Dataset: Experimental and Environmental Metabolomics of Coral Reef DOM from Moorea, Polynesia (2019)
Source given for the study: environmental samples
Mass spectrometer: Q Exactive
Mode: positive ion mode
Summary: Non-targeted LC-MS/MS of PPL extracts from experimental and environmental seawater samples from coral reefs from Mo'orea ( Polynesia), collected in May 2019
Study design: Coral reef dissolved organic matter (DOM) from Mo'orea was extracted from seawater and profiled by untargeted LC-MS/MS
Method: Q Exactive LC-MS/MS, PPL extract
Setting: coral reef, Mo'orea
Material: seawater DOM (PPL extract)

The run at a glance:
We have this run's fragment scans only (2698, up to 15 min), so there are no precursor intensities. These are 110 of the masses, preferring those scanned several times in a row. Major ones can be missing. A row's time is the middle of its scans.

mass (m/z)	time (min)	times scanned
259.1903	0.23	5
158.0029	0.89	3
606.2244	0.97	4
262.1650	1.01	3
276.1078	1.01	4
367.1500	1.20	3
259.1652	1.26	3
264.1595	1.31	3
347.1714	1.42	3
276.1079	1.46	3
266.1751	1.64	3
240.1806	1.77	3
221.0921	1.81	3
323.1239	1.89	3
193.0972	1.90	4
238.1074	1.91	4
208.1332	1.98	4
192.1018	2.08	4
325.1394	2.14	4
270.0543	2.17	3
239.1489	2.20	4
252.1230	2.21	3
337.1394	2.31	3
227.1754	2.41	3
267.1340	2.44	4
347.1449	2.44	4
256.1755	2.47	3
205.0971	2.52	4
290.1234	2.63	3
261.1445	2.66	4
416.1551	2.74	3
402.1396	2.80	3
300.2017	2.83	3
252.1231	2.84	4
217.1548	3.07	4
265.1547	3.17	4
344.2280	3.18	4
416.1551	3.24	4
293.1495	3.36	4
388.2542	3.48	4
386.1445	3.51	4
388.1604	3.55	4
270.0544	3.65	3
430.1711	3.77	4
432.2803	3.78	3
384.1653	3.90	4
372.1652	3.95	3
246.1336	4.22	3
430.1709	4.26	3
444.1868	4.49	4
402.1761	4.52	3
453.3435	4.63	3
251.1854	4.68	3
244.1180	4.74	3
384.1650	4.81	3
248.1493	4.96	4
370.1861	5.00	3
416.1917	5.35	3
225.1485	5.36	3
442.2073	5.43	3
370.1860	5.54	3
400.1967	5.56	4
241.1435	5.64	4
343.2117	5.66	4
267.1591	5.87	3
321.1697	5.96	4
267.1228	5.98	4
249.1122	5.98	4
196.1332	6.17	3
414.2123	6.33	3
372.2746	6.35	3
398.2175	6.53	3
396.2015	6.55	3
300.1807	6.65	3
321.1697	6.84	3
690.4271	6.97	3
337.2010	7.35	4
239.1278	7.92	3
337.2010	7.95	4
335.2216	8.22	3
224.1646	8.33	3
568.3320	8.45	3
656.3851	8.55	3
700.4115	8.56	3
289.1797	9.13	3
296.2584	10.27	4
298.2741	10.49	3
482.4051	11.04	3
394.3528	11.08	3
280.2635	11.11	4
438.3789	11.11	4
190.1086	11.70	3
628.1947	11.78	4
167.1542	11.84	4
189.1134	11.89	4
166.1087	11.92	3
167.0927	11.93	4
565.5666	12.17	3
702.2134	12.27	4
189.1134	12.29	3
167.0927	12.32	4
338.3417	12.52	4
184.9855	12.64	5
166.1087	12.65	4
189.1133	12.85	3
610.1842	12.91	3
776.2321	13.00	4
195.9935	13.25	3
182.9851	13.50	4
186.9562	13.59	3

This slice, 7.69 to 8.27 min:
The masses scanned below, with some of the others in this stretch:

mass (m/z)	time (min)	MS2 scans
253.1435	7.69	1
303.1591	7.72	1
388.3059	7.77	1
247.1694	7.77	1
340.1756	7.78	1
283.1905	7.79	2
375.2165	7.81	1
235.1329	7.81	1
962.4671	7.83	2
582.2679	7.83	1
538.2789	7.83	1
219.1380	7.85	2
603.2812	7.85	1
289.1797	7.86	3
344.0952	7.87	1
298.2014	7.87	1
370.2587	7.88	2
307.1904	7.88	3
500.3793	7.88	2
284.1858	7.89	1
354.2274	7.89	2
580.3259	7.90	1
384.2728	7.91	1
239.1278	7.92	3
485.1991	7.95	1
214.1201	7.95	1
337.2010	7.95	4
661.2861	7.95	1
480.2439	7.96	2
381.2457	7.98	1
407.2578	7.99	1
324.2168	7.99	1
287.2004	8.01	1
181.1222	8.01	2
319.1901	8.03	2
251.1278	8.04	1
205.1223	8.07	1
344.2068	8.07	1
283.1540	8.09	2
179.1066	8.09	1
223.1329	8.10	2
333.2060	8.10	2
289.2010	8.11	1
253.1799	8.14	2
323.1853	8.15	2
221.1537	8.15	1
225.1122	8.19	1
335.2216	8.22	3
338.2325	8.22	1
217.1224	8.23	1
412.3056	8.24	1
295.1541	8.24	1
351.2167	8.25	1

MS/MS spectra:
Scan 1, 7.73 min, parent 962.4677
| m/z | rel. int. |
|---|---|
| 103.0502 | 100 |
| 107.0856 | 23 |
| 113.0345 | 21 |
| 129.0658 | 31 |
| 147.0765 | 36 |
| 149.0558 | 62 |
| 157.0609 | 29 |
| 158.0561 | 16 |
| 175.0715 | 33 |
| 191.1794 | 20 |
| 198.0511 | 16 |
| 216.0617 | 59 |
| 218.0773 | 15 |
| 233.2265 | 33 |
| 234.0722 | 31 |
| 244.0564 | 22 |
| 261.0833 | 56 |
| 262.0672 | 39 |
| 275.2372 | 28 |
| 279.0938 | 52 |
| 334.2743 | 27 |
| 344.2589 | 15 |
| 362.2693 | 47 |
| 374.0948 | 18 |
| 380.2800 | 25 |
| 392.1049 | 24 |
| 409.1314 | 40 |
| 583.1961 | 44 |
Low-mass fragments fit 157.0609 C6H9N2O3+, 147.0765 C5H11N2O3+, 129.0658 C5H9N2O2+, 113.0345 C4H5N2O2+, 107.0856 C8H11+, 103.0502 C3H7N2O2+. No formula scored well. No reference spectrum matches.

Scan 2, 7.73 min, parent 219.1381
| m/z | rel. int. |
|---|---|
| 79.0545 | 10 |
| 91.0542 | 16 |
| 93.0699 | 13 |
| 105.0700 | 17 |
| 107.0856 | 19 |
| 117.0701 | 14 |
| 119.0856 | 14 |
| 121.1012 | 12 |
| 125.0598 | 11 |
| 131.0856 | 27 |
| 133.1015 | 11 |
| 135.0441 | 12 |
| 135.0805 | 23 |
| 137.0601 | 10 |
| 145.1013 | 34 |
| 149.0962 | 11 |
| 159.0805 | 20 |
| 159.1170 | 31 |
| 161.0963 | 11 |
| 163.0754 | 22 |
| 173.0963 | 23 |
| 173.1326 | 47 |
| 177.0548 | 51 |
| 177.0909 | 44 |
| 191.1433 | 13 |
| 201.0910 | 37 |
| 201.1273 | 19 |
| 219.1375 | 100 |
Composition C14H19O2+; not identified further. Confidence 1.00.
Fragment ions: 79.0545 C6H7+ loss of C8H12O2; 91.0542 C7H7+ loss of C7H12O2; 93.0699 C7H9+ loss of C7H10O2; 105.0700 C8H9+ loss of C6H10O2; 107.0856 C8H11+ loss of C6H8O2; 117.0701 C9H9+ loss of C5H10O2; 119.0856 C9H11+ loss of C5H8O2; 125.0598 C7H9O2+ loss of C7H10; 131.0856 C10H11+ loss of C4H8O2; 133.1015 C10H13+ loss of C4H6O2; 135.0441 C8H7O2+ loss of C6H12; 135.0805 C9H11O+ loss of C5H8O; 137.0601 C8H9O2+ loss of C6H10; 145.1013 C11H13+ loss of C3H6O2; 149.0962 C10H13O+ loss of C4H6O; 159.0805 C11H11O+ loss of C3H8O; 159.1170 C12H15+ loss of C2H4O2; 161.0963 C11H13O+ loss of C3H6O; 163.0754 C10H11O2+ loss of C4H8; 173.0963 C12H13O+ loss of C2H6O; 173.1326 C13H17+ loss of CH2O2; 177.0909 C11H13O2+ loss of C3H6; 191.1433 C13H19O+ loss of CO; 201.1273 C14H17O+ loss of H2O; 219.1375 C14H19O2+ precursor

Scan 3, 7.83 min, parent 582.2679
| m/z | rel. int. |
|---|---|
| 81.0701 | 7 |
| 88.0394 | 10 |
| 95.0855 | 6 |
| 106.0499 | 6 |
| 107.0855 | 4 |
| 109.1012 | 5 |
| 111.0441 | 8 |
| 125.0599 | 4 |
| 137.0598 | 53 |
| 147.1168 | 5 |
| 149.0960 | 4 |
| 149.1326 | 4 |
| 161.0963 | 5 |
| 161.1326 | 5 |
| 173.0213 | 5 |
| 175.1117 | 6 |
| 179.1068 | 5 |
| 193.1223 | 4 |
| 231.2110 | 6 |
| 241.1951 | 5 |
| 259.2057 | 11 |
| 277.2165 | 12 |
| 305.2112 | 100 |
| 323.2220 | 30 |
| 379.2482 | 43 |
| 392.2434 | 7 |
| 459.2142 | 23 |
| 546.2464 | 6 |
Candidate ion formulas, none certain: C25H45NO12P+, score 0.74; C30H41NNaO9+, score 0.20. Top candidate: [M+H]+ of C25H44NO12P. Under C25H45NO12P+: assigned ions: 546.2464 C25H41NO10P+, 459.2142 C22H36O8P+, 392.2434 C22H34NO5+, 379.2482 C22H35O5+, 323.2220 C19H31O4+, 305.2112 C19H29O3+, 277.2165 C18H29O2+, 259.2057 C18H27O+, 241.1951 C18H25+, 231.2110 C17H27+, 179.1068 C11H15O2+, 175.1117 C12H15O+, 173.0213 C3H10O6P+, 161.1326 C12H17+, 161.0963 C11H13O+, 147.1168 C11H15+, 137.0598 C8H9O2+, 111.0441 C6H7O2+, 109.1012 C8H13+, 106.0499 C3H8NO3+, 95.0855 C7H11+, 88.0394 C3H6NO2+, 81.0701 C6H9+. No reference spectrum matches.

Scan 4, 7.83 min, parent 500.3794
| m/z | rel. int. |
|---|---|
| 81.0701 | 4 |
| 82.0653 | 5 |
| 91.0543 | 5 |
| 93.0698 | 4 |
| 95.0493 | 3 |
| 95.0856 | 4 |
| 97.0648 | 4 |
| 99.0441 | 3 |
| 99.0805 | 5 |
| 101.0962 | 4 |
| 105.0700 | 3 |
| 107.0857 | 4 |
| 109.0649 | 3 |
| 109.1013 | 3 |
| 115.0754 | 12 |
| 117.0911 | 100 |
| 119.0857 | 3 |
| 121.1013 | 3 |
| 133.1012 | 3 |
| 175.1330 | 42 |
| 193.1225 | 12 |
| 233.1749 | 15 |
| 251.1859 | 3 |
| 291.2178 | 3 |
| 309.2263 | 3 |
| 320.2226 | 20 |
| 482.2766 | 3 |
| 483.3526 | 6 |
Likely PPG (8), CC(O)COC(C)COC(C)COC(C)COC(C)COC(C)COC(C)COC(C)CO (C24H50O9, [M+NH4]+). Confidence 0.73. Likely class: Organooxygen compounds.
Fragment ions: 81.0701 C6H9+; 91.0543 C7H7+; 93.0698 C7H9+; 99.0805 C6H11O+; 101.0962 C6H13O+; 107.0857 C8H11+; 115.0754 C6H11O2+; 117.0911 C6H13O2+; 175.1330 C9H19O3+; 193.1225 C12H17O2+; 233.1749 C12H25O4+; 483.3526 C24H51O9+ loss of NH3
Chance of each structure for C24H50O9 [M+NH4]+: PPG (8), CC(O)COC(C)COC(C)COC(C)COC(C)COC(C)COC(C)COC(C)CO, p=0.73; OCCCOCCCOCCCOCCCOCCCOCCCOCCCOCCCO, p=0.05; CC(O)COC(C)COC(C)COC(C)COCC(C)OCC(C)OCC(C)OCC(C)O, p=0.04; something else, p=0.18

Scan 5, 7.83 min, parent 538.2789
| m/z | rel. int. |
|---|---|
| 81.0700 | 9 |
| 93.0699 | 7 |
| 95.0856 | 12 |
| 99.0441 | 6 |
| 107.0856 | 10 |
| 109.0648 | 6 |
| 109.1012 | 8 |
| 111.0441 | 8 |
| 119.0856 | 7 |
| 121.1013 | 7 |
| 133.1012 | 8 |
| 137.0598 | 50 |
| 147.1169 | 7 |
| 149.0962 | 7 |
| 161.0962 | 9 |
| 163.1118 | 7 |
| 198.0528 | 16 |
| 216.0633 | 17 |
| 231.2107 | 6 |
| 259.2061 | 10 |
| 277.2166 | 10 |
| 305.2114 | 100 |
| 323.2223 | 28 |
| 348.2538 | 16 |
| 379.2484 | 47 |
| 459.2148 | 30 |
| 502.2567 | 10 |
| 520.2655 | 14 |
Low-mass fragments fit 163.1118 C11H15O+, 149.0962 C10H13O+, 147.1169 C11H15+, 137.0598 C8H9O2+, 133.1012 C10H13+, 119.0856 C9H11+, 111.0441 C6H7O2+, 109.1012 C8H13+, 109.0648 C7H9O+, 107.0856 C8H11+, 99.0441 C5H7O2+, 95.0856 C7H11+, 93.0699 C7H9+, 81.0700 C6H9+. Candidate ion formulas, none certain: C24H45NO10P+, score 0.41. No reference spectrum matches.

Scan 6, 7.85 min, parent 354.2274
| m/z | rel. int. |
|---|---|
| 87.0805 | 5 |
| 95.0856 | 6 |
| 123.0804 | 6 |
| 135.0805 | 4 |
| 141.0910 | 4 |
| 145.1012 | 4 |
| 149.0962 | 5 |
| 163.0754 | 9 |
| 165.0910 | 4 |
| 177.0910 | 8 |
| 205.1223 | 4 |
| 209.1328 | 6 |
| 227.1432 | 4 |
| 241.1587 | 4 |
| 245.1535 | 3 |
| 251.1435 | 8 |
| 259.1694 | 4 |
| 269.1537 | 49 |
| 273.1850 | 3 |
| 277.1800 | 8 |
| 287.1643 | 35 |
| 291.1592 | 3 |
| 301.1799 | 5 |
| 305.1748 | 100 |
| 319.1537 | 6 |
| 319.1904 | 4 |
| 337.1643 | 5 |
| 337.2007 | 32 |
C19H32NO5+; most likely C19H28O5 as [M+NH4]+. No structure assigned. Confidence 0.99.
Fragment ions: 87.0805 C5H11O+; 95.0856 C7H11+; 123.0804 C8H11O+; 149.0962 C10H13O+; 163.0754 C10H11O2+ loss of C9H21NO3; 165.0910 C10H13O2+ loss of C9H19NO3; 177.0910 C11H13O2+ loss of C8H19NO3; 209.1328 C16H17+; 227.1432 C16H19O+; 241.1587 C17H21O+; 251.1435 C18H19O+; 259.1694 C17H23O2+; 269.1537 C18H21O2+; 277.1800 C17H25O3+ loss of C2H7NO2; 287.1643 C18H23O3+; 301.1799 C19H25O3+ loss of 2 H2O + NH3; 305.1748 C18H25O4+; 319.1904 C19H27O4+ loss of H2O + NH3; 337.2007 C19H29O5+ loss of NH3

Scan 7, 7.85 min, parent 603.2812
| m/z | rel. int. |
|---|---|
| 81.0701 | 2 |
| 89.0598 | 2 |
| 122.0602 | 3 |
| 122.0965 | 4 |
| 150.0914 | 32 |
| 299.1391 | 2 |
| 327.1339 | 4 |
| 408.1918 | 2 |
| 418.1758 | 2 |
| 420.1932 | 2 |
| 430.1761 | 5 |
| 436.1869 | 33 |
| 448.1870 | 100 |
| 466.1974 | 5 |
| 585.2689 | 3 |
C33H39N4O7+; most likely C33H38N4O7 as [M+H]+. No structure assigned. Confidence 0.98. Likely class: Tetrapyrroles and derivatives.
Fragment ions: 122.0965 C8H12N+; 150.0914 C9H12NO+; 430.1761 C25H24N3O4+ loss of C8H15NO3; 436.1869 C24H26N3O5+ loss of C9H13NO2; 448.1870 C25H26N3O5+ loss of C8H13NO2; 466.1974 C25H28N3O6+ loss of C8H11NO
Chance of each structure for C33H38N4O7 [M+H]+: CCc1c(Cc2[nH]c3c(c2C)C(=O)CC3=C2N=C(C=C3NC(=O)C(C(O)CO)=C3C)C(C)C2CCC(=O)O)[nH]c(C=O)c1C (in silico), p=0.15; something else, p=0.85

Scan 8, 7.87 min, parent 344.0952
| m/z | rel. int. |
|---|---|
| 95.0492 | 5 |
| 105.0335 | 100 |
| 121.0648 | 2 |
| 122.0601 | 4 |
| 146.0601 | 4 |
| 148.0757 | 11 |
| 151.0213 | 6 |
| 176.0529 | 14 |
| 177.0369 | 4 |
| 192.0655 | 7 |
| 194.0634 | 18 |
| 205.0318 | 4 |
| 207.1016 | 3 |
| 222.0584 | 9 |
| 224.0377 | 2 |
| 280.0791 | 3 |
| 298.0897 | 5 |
C18H18NO4S+; most likely C18H17NO4S as [M+H]+. No structure assigned. Confidence 0.94.
Fragment ions: 95.0492 C6H7O+; 105.0335 C7H5O+; 146.0601 C9H8NO+ loss of C9H10O3S; 148.0757 C9H10NO+ loss of C9H8O3S; 151.0213 C8H7OS+ loss of C10H11NO3; 176.0529 C10H10NS+ loss of C8H8O4; 192.0655 C10H10NO3+ loss of C8H8OS; 194.0634 C10H12NOS+ loss of C8H6O3; 205.0318 C11H9O2S+ loss of C7H9NO2; 222.0584 C11H12NO2S+ loss of C7H6O2; 298.0897 C17H16NO2S+ loss of CH2O2
Chance of each structure for C18H17NO4S [M+H]+: O=C(CSCC(NC(=O)c1ccccc1)C(=O)O)c1ccccc1 (in silico), p=0.21; something else, p=0.79

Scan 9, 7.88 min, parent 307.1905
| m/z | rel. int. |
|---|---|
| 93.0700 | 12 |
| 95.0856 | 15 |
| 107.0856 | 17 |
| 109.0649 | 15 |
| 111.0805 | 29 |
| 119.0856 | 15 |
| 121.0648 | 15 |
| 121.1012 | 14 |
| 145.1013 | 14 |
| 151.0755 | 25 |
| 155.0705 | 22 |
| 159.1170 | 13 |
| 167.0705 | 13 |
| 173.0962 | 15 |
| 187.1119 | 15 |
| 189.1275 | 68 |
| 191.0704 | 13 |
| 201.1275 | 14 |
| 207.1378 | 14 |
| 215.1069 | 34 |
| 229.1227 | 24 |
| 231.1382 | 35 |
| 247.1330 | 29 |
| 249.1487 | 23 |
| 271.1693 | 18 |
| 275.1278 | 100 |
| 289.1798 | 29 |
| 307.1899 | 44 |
Composition C18H27O4+; not identified further. Confidence 1.00.
Fragment ions: 93.0700 C7H9+; 95.0856 C7H11+; 107.0856 C8H11+; 109.0649 C7H9O+ loss of C11H18O3; 111.0805 C7H11O+ loss of C11H16O3; 119.0856 C9H11+ loss of C9H16O4; 121.0648 C8H9O+ loss of C10H18O3; 145.1013 C11H13+ loss of C7H14O4; 151.0755 C9H11O2+ loss of C9H16O2; 155.0705 C8H11O3+ loss of C10H16O; 159.1170 C12H15+ loss of C6H12O4; 167.0705 C9H11O3+ loss of C9H16O; 173.0962 C12H13O+ loss of C6H14O3; 187.1119 C13H15O+ loss of C5H12O3; 189.1275 C13H17O+ loss of C5H10O3; 191.0704 C11H11O3+ loss of C7H16O; 201.1275 C14H17O+ loss of C4H10O3; 207.1378 C13H19O2+ loss of C5H8O2; 229.1227 C15H17O2+; 231.1382 C15H19O2+ loss of C3H8O2; 247.1330 C15H19O3+ loss of C3H8O; 249.1487 C15H21O3+ loss of C3H6O; 271.1693 C18H23O2+ loss of 2 H2O; 289.1798 C18H25O3+ loss of H2O; 307.1899 C18H27O4+ precursor

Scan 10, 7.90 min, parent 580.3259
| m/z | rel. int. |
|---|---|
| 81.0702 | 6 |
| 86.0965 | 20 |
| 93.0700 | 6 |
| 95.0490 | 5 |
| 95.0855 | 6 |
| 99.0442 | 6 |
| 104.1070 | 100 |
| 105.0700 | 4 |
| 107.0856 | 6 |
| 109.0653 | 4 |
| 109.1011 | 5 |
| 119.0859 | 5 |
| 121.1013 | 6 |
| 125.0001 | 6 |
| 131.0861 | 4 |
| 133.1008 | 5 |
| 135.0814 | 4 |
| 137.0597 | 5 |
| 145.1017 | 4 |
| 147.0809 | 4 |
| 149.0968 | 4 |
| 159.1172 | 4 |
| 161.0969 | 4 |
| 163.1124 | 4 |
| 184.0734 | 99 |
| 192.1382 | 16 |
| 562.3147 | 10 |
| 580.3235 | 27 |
Mass differences fit H2O to 562.3147. Low-mass fragments fit 133.1008 C10H13+, 107.0856 C8H11+, 104.1070 C5H14NO+, 99.0442 C5H7O2+, 95.0855 C7H11+, 95.0490 C6H7O+, 93.0700 C7H9+, 86.0965 C5H12N+, 81.0702 C6H9+. Possible markers: 104.1070 (choline). Candidate ion formulas, none certain: C27H51NO10P+, score 0.35. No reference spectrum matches.

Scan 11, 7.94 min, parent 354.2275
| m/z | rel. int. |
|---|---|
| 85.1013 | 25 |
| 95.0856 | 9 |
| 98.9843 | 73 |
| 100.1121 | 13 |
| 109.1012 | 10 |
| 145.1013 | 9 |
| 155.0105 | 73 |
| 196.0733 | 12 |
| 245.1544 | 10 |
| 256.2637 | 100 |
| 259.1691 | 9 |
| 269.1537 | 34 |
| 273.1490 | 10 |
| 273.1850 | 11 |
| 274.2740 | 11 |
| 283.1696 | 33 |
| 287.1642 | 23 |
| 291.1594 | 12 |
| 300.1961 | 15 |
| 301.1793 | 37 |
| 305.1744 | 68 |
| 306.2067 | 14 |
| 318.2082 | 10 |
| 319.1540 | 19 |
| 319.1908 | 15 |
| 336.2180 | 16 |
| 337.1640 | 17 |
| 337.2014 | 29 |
Tentative composition C19H32NO5+. Confidence 0.84.
Fragment ions: 85.1013 C6H13+; 95.0856 C7H11+; 100.1121 C6H14N+; 109.1012 C8H13+; 145.1013 C11H13+; 196.0733 C10H12O4+•; 245.1544 C16H21O2+; 259.1691 C17H23O2+; 269.1537 C18H21O2+; 273.1490 C17H21O3+; 273.1850 C18H25O2+; 283.1696 C19H23O2+; 287.1642 C18H23O3+; 291.1594 C17H23O4+; 300.1961 C19H26NO2+ loss of 3 H2O; 301.1793 C19H25O3+ loss of 2 H2O + NH3; 305.1744 C18H25O4+; 306.2067 C18H28NO3+ loss of CH4O2; 319.1908 C19H27O4+ loss of H2O + NH3; 336.2180 C19H30NO4+ loss of H2O; 337.2014 C19H29O5+ loss of NH3

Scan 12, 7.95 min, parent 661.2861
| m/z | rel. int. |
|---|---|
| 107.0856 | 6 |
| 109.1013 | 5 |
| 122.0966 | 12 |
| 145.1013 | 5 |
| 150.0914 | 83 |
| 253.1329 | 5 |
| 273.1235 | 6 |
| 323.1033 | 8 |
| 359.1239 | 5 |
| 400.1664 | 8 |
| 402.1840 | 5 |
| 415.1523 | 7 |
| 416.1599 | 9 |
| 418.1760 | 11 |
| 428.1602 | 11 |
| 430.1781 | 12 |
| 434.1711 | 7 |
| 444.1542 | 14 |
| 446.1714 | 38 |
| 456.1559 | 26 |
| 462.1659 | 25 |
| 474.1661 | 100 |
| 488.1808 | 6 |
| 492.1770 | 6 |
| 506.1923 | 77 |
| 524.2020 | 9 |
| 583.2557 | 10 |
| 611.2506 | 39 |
C35H41N4O9+; most likely C35H40N4O9 as [M+H]+. No structure assigned. Confidence 0.84. Likely class: Tetrapyrroles and derivatives.
Fragment ions: 107.0856 C8H11+; 109.1013 C8H13+; 122.0966 C8H12N+; 145.1013 C11H13+; 150.0914 C9H12NO+; 253.1329 C16H17N2O+; 273.1235 C15H17N2O3+; 323.1033 C18H15N2O4+; 359.1239 C18H19N2O6+; 400.1664 C24H22N3O3+; 416.1599 C24H22N3O4+; 418.1760 C24H24N3O4+; 428.1602 C25H22N3O4+; 430.1781 C27H26O5+•; 434.1711 C24H24N3O5+; 444.1542 C22H24N2O8+•; 446.1714 C25H24N3O5+; 456.1559 C26H22N3O5+; 462.1659 C25H24N3O6+ loss of C10H17NO3; 474.1661 C26H24N3O6+ loss of C9H17NO3; 488.1808 C27H26N3O6+ loss of C8H15NO3; 492.1770 C26H26N3O7+ loss of C9H15NO2; 506.1923 C27H28N3O7+ loss of C8H13NO2; 524.2020 C27H30N3O8+ loss of C8H11NO; 583.2557 C33H35N4O6+ loss of C2H6O3; 611.2506 C34H35N4O7+

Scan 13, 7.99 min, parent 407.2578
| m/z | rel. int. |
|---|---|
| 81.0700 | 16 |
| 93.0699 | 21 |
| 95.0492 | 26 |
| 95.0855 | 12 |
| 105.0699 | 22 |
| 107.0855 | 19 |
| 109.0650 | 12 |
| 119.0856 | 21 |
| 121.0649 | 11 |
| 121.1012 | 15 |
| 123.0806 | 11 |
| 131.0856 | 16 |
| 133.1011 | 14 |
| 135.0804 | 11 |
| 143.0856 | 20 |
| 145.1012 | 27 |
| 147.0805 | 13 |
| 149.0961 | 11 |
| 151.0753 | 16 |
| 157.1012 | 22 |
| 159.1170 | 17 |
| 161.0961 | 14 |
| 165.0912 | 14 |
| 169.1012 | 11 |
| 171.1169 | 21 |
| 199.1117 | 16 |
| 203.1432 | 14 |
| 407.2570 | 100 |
Tentative composition C27H35O3+. Confidence 0.84.
Fragment ions: 81.0700 C6H9+; 93.0699 C7H9+; 95.0492 C6H7O+; 95.0855 C7H11+; 105.0699 C8H9+; 107.0855 C8H11+; 109.0650 C7H9O+; 119.0856 C9H11+; 121.0649 C8H9O+; 123.0806 C8H11O+; 131.0856 C10H11+; 133.1011 C10H13+; 135.0804 C9H11O+; 143.0856 C11H11+; 145.1012 C11H13+; 147.0805 C10H11O+; 149.0961 C10H13O+; 151.0753 C9H11O2+; 157.1012 C12H13+; 159.1170 C12H15+; 161.0961 C11H13O+; 165.0912 C10H13O2+; 169.1012 C13H13+; 171.1169 C13H15+; 199.1117 C14H15O+; 203.1432 C14H19O+; 407.2570 C27H35O3+ precursor

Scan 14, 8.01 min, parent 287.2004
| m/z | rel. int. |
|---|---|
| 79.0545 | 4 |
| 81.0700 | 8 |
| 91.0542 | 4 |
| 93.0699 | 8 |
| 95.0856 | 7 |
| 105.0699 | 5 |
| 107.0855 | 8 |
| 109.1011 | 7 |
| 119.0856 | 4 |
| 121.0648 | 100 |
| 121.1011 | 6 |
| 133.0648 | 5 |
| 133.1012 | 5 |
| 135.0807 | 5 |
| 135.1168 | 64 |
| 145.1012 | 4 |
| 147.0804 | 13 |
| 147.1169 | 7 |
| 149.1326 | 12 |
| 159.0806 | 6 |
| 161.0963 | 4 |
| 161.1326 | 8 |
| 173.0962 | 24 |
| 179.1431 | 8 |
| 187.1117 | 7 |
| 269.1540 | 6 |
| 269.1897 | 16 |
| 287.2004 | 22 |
Composition C19H27O2+; not identified further. Confidence 1.00.
Fragment ions: 79.0545 C6H7+; 81.0700 C6H9+; 91.0542 C7H7+ loss of C12H20O2; 93.0699 C7H9+ loss of C12H18O2; 95.0856 C7H11+ loss of C12H16O2; 105.0699 C8H9+ loss of C11H18O2; 107.0855 C8H11+ loss of C11H16O2; 109.1011 C8H13+ loss of C11H14O2; 119.0856 C9H11+ loss of C10H16O2; 121.0648 C8H9O+ loss of C11H18O; 133.0648 C9H9O+ loss of C10H18O; 133.1012 C10H13+ loss of C9H14O2; 135.0807 C9H11O+ loss of C10H16O; 135.1168 C10H15+ loss of C9H12O2; 147.0804 C10H11O+ loss of C9H16O; 147.1169 C11H15+ loss of C8H12O2; 149.1326 C11H17+ loss of C8H10O2; 159.0806 C11H11O+ loss of C8H16O; 161.0963 C11H13O+ loss of C8H14O; 161.1326 C12H17+ loss of C7H10O2; 173.0962 C12H13O+ loss of C7H14O; 179.1431 C12H19O+ loss of C7H8O; 187.1117 C13H15O+ loss of C6H12O; 269.1897 C19H25O+ loss of H2O; 287.2004 C19H27O2+ precursor

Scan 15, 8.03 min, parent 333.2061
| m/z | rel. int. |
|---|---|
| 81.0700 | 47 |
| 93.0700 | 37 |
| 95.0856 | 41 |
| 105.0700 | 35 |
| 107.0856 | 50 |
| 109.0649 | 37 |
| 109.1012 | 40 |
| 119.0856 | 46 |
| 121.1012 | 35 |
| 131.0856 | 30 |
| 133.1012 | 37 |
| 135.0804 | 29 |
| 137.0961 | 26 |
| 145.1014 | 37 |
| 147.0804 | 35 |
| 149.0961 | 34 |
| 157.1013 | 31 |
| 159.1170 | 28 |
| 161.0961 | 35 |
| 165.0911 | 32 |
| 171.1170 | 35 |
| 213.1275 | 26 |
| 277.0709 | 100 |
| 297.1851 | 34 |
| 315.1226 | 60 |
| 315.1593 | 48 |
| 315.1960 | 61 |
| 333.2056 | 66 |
Composition C20H29O4+; not identified further. Confidence 1.00.
Fragment ions: 81.0700 C6H9+; 93.0700 C7H9+; 95.0856 C7H11+; 105.0700 C8H9+; 107.0856 C8H11+; 109.0649 C7H9O+; 109.1012 C8H13+; 119.0856 C9H11+; 131.0856 C10H11+; 133.1012 C10H13+; 135.0804 C9H11O+ loss of C11H18O3; 137.0961 C9H13O+ loss of C11H16O3; 145.1014 C11H13+ loss of C9H16O4; 147.0804 C10H11O+ loss of C10H18O3; 149.0961 C10H13O+ loss of C10H16O3; 157.1013 C12H13+ loss of C8H16O4; 159.1170 C12H15+ loss of C8H14O4; 161.0961 C11H13O+ loss of C9H16O3; 165.0911 C10H13O2+ loss of C10H16O2; 171.1170 C13H15+ loss of C7H14O4; 213.1275 C15H17O+ loss of C5H12O3; 297.1851 C20H25O2+ loss of 2 H2O; 315.1960 C20H27O3+ loss of H2O; 333.2056 C20H29O4+ precursor

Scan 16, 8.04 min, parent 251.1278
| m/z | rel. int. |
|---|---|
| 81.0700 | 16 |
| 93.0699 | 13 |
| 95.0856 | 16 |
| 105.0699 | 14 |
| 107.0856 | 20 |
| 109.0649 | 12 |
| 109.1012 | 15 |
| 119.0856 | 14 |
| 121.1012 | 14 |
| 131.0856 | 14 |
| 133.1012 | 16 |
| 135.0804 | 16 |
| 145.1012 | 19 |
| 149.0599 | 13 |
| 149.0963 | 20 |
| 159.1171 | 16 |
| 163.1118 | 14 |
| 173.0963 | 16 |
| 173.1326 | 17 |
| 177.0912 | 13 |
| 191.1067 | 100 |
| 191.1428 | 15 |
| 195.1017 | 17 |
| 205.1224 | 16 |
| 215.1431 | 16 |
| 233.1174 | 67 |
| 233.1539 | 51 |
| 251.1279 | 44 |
C14H19O4+; most likely C14H18O4 as [M+H]+. No structure assigned. Confidence 0.85.
Fragment ions: 81.0700 C6H9+ loss of C8H10O4; 93.0699 C7H9+ loss of C7H10O4; 95.0856 C7H11+ loss of C7H8O4; 105.0699 C8H9+ loss of C6H10O4; 107.0856 C8H11+ loss of C6H8O4; 109.0649 C7H9O+ loss of C7H10O3; 109.1012 C8H13+ loss of C6H6O4; 119.0856 C9H11+ loss of C5H8O4; 131.0856 C10H11+ loss of C4H8O4; 133.1012 C10H13+ loss of C4H6O4; 135.0804 C9H11O+ loss of C5H8O3; 145.1012 C11H13+ loss of C3H6O4; 149.0599 C9H9O2+ loss of C5H10O2; 149.0963 C10H13O+ loss of C4H6O3; 159.1171 C12H15+ loss of C2H4O4; 163.1118 C11H15O+ loss of C3H4O3; 173.0963 C12H13O+ loss of C2H6O3; 173.1326 C13H17+ loss of CH2O4; 177.0912 C11H13O2+ loss of C3H6O2; 191.1067 C12H15O2+ loss of C2H4O2; 195.1017 C11H15O3+ loss of C3H4O; 205.1224 C13H17O2+ loss of CH2O2; 233.1174 C14H17O3+ loss of H2O; 251.1279 C14H19O4+ precursor

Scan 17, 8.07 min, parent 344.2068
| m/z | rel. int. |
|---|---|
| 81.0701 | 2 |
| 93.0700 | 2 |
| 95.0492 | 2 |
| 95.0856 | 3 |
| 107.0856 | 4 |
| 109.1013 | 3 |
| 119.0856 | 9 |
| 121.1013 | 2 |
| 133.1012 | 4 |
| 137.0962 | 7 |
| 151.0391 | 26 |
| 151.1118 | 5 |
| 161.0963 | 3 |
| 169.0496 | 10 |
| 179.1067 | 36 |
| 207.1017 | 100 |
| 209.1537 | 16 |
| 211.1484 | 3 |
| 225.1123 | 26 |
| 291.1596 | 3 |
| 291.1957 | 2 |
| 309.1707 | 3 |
Tentative composition C17H30NO6+. Another ion of the same compound would help confirm this. Confidence 0.66.
Fragment ions: 119.0856 C9H11+; 137.0962 C9H13O+; 151.0391 C8H7O3+; 151.1118 C10H15O+ loss of C7H15NO5; 169.0496 C8H9O4+ loss of C9H21NO2; 179.1067 C11H15O2+ loss of C6H15NO4; 209.1537 C13H21O2+ loss of C4H9NO4; 225.1123 C12H17O4+ loss of C5H13NO2

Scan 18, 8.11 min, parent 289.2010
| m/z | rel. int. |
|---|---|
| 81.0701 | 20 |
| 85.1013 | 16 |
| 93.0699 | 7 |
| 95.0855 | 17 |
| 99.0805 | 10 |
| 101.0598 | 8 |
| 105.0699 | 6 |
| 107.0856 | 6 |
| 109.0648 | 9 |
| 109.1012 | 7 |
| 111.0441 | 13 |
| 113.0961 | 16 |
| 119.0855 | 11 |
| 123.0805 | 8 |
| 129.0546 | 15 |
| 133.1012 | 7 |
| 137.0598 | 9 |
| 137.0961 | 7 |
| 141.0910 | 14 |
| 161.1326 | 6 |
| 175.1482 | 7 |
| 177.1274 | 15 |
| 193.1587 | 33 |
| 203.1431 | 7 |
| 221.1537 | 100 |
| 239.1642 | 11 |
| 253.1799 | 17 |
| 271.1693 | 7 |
C15H29O5+; most likely C15H28O5 as [M+H]+. No structure assigned. Confidence 0.99.
Fragment ions: 81.0701 C6H9+; 85.1013 C6H13+; 93.0699 C7H9+; 95.0855 C7H11+ loss of C8H18O5; 99.0805 C6H11O+ loss of C9H18O4; 101.0598 C5H9O2+ loss of C10H20O3; 105.0699 C8H9+; 107.0856 C8H11+; 109.0648 C7H9O+; 109.1012 C8H13+ loss of C7H16O5; 111.0441 C6H7O2+; 113.0961 C7H13O+ loss of C8H16O4; 119.0855 C9H11+; 123.0805 C8H11O+; 129.0546 C6H9O3+ loss of C9H20O2; 133.1012 C10H13+; 137.0598 C8H9O2+; 137.0961 C9H13O+; 141.0910 C8H13O2+ loss of C7H16O3; 161.1326 C12H17+; 175.1482 C13H19+; 177.1274 C12H17O+; 193.1587 C13H21O+; 203.1431 C14H19O+; 221.1537 C14H21O2+; 239.1642 C14H23O3+; 253.1799 C15H25O3+ loss of 2 H2O

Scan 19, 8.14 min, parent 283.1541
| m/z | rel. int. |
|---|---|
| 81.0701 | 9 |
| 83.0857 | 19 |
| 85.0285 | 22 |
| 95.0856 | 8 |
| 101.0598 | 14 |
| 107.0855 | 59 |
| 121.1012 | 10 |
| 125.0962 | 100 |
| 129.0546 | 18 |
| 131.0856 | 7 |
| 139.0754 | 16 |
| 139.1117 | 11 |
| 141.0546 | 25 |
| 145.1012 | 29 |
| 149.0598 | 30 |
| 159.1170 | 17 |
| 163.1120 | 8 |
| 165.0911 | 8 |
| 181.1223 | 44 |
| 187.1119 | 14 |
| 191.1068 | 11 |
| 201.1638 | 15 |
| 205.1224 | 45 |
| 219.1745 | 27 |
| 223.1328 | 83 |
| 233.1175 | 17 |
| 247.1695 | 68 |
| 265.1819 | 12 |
Composition C15H23O5+; not identified further. Confidence 1.00.
Fragment ions: 81.0701 C6H9+; 83.0857 C6H11+; 85.0285 C4H5O2+ loss of C11H18O3; 95.0856 C7H11+ loss of C8H12O5; 101.0598 C5H9O2+ loss of C10H14O3; 107.0855 C8H11+ loss of C7H12O5; 125.0962 C8H13O+ loss of C7H10O4; 129.0546 C6H9O3+ loss of C9H14O2; 131.0856 C10H11+ loss of C5H12O5; 139.0754 C8H11O2+ loss of C7H12O3; 139.1117 C9H15O+ loss of C6H8O4; 141.0546 C7H9O3+ loss of C8H14O2; 145.1012 C11H13+ loss of C4H10O5; 149.0598 C9H9O2+ loss of C6H14O3; 159.1170 C12H15+ loss of C3H8O5; 163.1120 C11H15O+ loss of C4H8O4; 165.0911 C10H13O2+ loss of C5H10O3; 181.1223 C11H17O2+ loss of C4H6O3; 187.1119 C13H15O+; 191.1068 C12H15O2+ loss of C3H8O3; 205.1224 C13H17O2+ loss of C2H6O3; 223.1328 C13H19O3+ loss of C2H4O2; 233.1175 C14H17O3+

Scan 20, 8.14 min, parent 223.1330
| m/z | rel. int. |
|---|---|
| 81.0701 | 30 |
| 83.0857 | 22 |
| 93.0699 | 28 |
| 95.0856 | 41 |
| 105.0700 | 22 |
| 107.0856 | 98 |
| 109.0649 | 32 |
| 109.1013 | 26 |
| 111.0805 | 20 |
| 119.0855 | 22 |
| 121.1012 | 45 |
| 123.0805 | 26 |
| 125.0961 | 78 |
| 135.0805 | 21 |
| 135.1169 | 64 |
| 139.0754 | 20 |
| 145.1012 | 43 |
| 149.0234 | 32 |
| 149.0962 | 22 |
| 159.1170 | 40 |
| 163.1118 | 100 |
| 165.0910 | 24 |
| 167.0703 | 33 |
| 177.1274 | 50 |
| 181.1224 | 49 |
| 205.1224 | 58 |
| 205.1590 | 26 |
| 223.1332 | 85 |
Composition C13H19O3+; not identified further. Confidence 1.00.
Fragment ions: 81.0701 C6H9+ loss of C7H10O3; 83.0857 C6H11+ loss of C7H8O3; 93.0699 C7H9+ loss of C6H10O3; 95.0856 C7H11+ loss of C6H8O3; 105.0700 C8H9+ loss of C5H10O3; 107.0856 C8H11+ loss of C5H8O3; 109.0649 C7H9O+ loss of C6H10O2; 109.1013 C8H13+ loss of C5H6O3; 111.0805 C7H11O+ loss of C6H8O2; 119.0855 C9H11+ loss of C4H8O3; 123.0805 C8H11O+ loss of C5H8O2; 125.0961 C8H13O+ loss of C5H6O2; 135.0805 C9H11O+ loss of C4H8O2; 135.1169 C10H15+ loss of C3H4O3; 139.0754 C8H11O2+ loss of C5H8O; 145.1012 C11H13+ loss of C2H6O3; 149.0962 C10H13O+ loss of C3H6O2; 159.1170 C12H15+ loss of CH2O2 + H2O; 163.1118 C11H15O+ loss of C2H4O2; 165.0910 C10H13O2+ loss of C3H6O; 167.0703 C9H11O3+ loss of C4H8; 177.1274 C12H17O+ loss of CH2O2; 181.1224 C11H17O2+ loss of C2H2O; 205.1224 C13H17O2+ loss of H2O; 223.1332 C13H19O3+ precursor

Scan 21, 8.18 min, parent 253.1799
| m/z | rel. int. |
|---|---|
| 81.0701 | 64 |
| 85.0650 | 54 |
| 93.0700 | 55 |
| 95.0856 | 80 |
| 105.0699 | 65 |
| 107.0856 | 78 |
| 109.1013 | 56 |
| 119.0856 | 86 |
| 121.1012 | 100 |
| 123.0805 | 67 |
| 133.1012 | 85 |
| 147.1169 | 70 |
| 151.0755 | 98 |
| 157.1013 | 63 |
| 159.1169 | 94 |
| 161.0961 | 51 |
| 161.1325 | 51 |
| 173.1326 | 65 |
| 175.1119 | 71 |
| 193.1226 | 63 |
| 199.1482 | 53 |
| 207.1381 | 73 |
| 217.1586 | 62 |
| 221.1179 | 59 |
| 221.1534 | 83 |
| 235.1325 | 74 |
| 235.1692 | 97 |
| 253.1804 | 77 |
Comes out with scan 18, and the two masses fit one molecule, C15H28O5, as [M+H]+ there and [M+H-2H2O]+ here. That would make the ion C15H25O3+.
Fragment ions: 81.0701 C6H9+ loss of C9H16O3; 85.0650 C5H9O+ loss of C10H16O2; 93.0700 C7H9+ loss of C8H16O3; 95.0856 C7H11+ loss of C8H14O3; 105.0699 C8H9+ loss of C7H16O3; 107.0856 C8H11+ loss of C7H14O3; 109.1013 C8H13+ loss of C7H12O3; 119.0856 C9H11+ loss of C6H14O3; 123.0805 C8H11O+ loss of C7H14O2; 133.1012 C10H13+ loss of C5H12O3; 147.1169 C11H15+ loss of C4H10O3; 151.0755 C9H11O2+ loss of C6H14O; 157.1013 C12H13+; 159.1169 C12H15+; 161.1325 C12H17+ loss of C3H8O3; 173.1326 C13H17+; 175.1119 C12H15O+; 193.1226 C12H17O2+ loss of C3H8O; 199.1482 C15H19+ loss of 3 H2O; 207.1381 C13H19O2+ loss of C2H6O; 217.1586 C15H21O+ loss of 2 H2O; 221.1534 C14H21O2+ loss of CH4O; 235.1692 C15H23O2+ loss of H2O; 253.1804 C15H25O3+ precursor

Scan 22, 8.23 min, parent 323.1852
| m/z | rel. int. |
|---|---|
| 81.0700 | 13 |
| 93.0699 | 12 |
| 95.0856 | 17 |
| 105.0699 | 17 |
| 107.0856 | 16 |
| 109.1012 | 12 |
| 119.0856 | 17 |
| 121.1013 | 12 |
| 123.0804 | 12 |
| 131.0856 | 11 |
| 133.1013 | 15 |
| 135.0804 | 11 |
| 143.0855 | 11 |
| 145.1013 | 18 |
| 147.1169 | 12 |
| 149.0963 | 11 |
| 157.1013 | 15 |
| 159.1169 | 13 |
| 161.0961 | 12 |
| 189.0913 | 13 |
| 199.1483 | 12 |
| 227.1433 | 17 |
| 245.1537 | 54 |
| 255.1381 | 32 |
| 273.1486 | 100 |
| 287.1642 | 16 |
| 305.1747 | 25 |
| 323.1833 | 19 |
Composition C18H27O5+; not identified further. Confidence 1.00.
Fragment ions: 81.0700 C6H9+; 93.0699 C7H9+; 95.0856 C7H11+; 105.0699 C8H9+; 107.0856 C8H11+; 109.1012 C8H13+; 119.0856 C9H11+; 123.0804 C8H11O+; 131.0856 C10H11+ loss of C8H16O5; 133.1013 C10H13+ loss of C8H14O5; 135.0804 C9H11O+ loss of C9H16O4; 143.0855 C11H11+ loss of C7H16O5; 145.1013 C11H13+ loss of C7H14O5; 147.1169 C11H15+ loss of C7H12O5; 149.0963 C10H13O+ loss of C8H14O4; 157.1013 C12H13+ loss of C6H14O5; 159.1169 C12H15+ loss of C6H12O5; 161.0961 C11H13O+ loss of C7H14O4; 189.0913 C12H13O2+ loss of C6H14O3; 199.1483 C15H19+ loss of C3H8O5; 227.1433 C16H19O+; 245.1537 C16H21O2+ loss of C2H6O3; 255.1381 C17H19O2+; 273.1486 C17H21O3+; 287.1642 C18H23O3+ loss of 2 H2O; 305.1747 C18H25O4+ loss of H2O; 323.1833 C18H27O5+ precursor

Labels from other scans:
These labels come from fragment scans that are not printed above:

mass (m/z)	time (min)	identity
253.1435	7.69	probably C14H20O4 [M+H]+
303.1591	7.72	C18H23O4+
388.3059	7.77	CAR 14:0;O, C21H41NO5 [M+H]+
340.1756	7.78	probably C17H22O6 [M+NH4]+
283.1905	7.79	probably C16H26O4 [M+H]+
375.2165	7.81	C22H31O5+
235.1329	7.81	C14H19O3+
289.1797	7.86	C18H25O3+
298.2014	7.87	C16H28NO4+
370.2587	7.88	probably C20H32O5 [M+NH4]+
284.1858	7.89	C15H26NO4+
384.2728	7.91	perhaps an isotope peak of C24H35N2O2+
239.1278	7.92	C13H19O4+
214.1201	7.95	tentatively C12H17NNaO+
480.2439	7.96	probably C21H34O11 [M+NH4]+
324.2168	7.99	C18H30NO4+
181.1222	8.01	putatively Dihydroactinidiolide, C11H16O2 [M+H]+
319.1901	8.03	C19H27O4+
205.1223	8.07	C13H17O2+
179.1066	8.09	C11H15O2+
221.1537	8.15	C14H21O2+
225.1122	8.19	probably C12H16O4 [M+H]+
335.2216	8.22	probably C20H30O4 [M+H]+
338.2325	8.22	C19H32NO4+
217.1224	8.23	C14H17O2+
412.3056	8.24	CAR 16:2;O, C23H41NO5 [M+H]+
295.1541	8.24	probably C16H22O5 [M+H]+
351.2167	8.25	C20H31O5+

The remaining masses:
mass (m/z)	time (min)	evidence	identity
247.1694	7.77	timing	probably [M+H-2H2O]+ of the molecule that gives 283.1905 (C16H26O4)
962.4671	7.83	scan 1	unknown
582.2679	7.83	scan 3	unknown
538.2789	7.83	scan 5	unknown
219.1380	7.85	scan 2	C14H19O2+
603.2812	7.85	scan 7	probably C33H38N4O7 [M+H]+
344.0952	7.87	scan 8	probably C18H17NO4S [M+H]+
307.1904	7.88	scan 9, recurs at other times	C18H27O4+ (perhaps background, or a peak's tail)
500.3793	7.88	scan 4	likely PPG (8), C24H50O9 [M+NH4]+, usually a lab contaminant
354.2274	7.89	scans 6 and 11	probably C19H28O5 [M+NH4]+
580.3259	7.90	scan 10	unknown
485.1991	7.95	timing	probably [M+Na]+ of the molecule that gives 480.2439 (C21H34O11)
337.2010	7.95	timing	probably [M+H]+ of the molecule that gives 354.2274 (C19H28O5)
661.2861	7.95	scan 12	probably C35H40N4O9 [M+H]+
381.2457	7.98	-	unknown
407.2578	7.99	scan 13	tentatively C27H35O3+
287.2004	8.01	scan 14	C19H27O2+
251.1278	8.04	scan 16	probably C14H18O4 [M+H]+
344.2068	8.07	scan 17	tentatively C17H30NO6+
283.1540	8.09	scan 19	C15H23O5+
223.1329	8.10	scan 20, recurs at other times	C13H19O3+ (perhaps background, or a peak's tail)
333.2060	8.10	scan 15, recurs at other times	C20H29O4+ (perhaps background, or a peak's tail)
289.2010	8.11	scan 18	probably C15H28O5 [M+H]+
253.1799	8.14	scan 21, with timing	probably [M+H-2H2O]+ of the molecule that gives 289.2010 (C15H28O5)
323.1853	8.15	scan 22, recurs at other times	C18H27O5+ (perhaps background, or a peak's tail)

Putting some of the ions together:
- At 7.79 min, 2 masses probably come from one molecule, C16H26O4: 283.1905 [M+H]+ and 247.1694 [M+H-2H2O]+.
- At 7.89 min, 2 masses probably come from one molecule, C19H28O5: 354.2274 [M+NH4]+ and 337.2010 [M+H]+.
- At 7.96 min, 2 masses probably come from one molecule, C21H34O11: 480.2439 [M+NH4]+ and 485.1991 [M+Na]+.
- At 8.11 min, 2 masses probably come from one molecule, C15H28O5: 289.2010 [M+H]+ and 253.1799 [M+H-2H2O]+.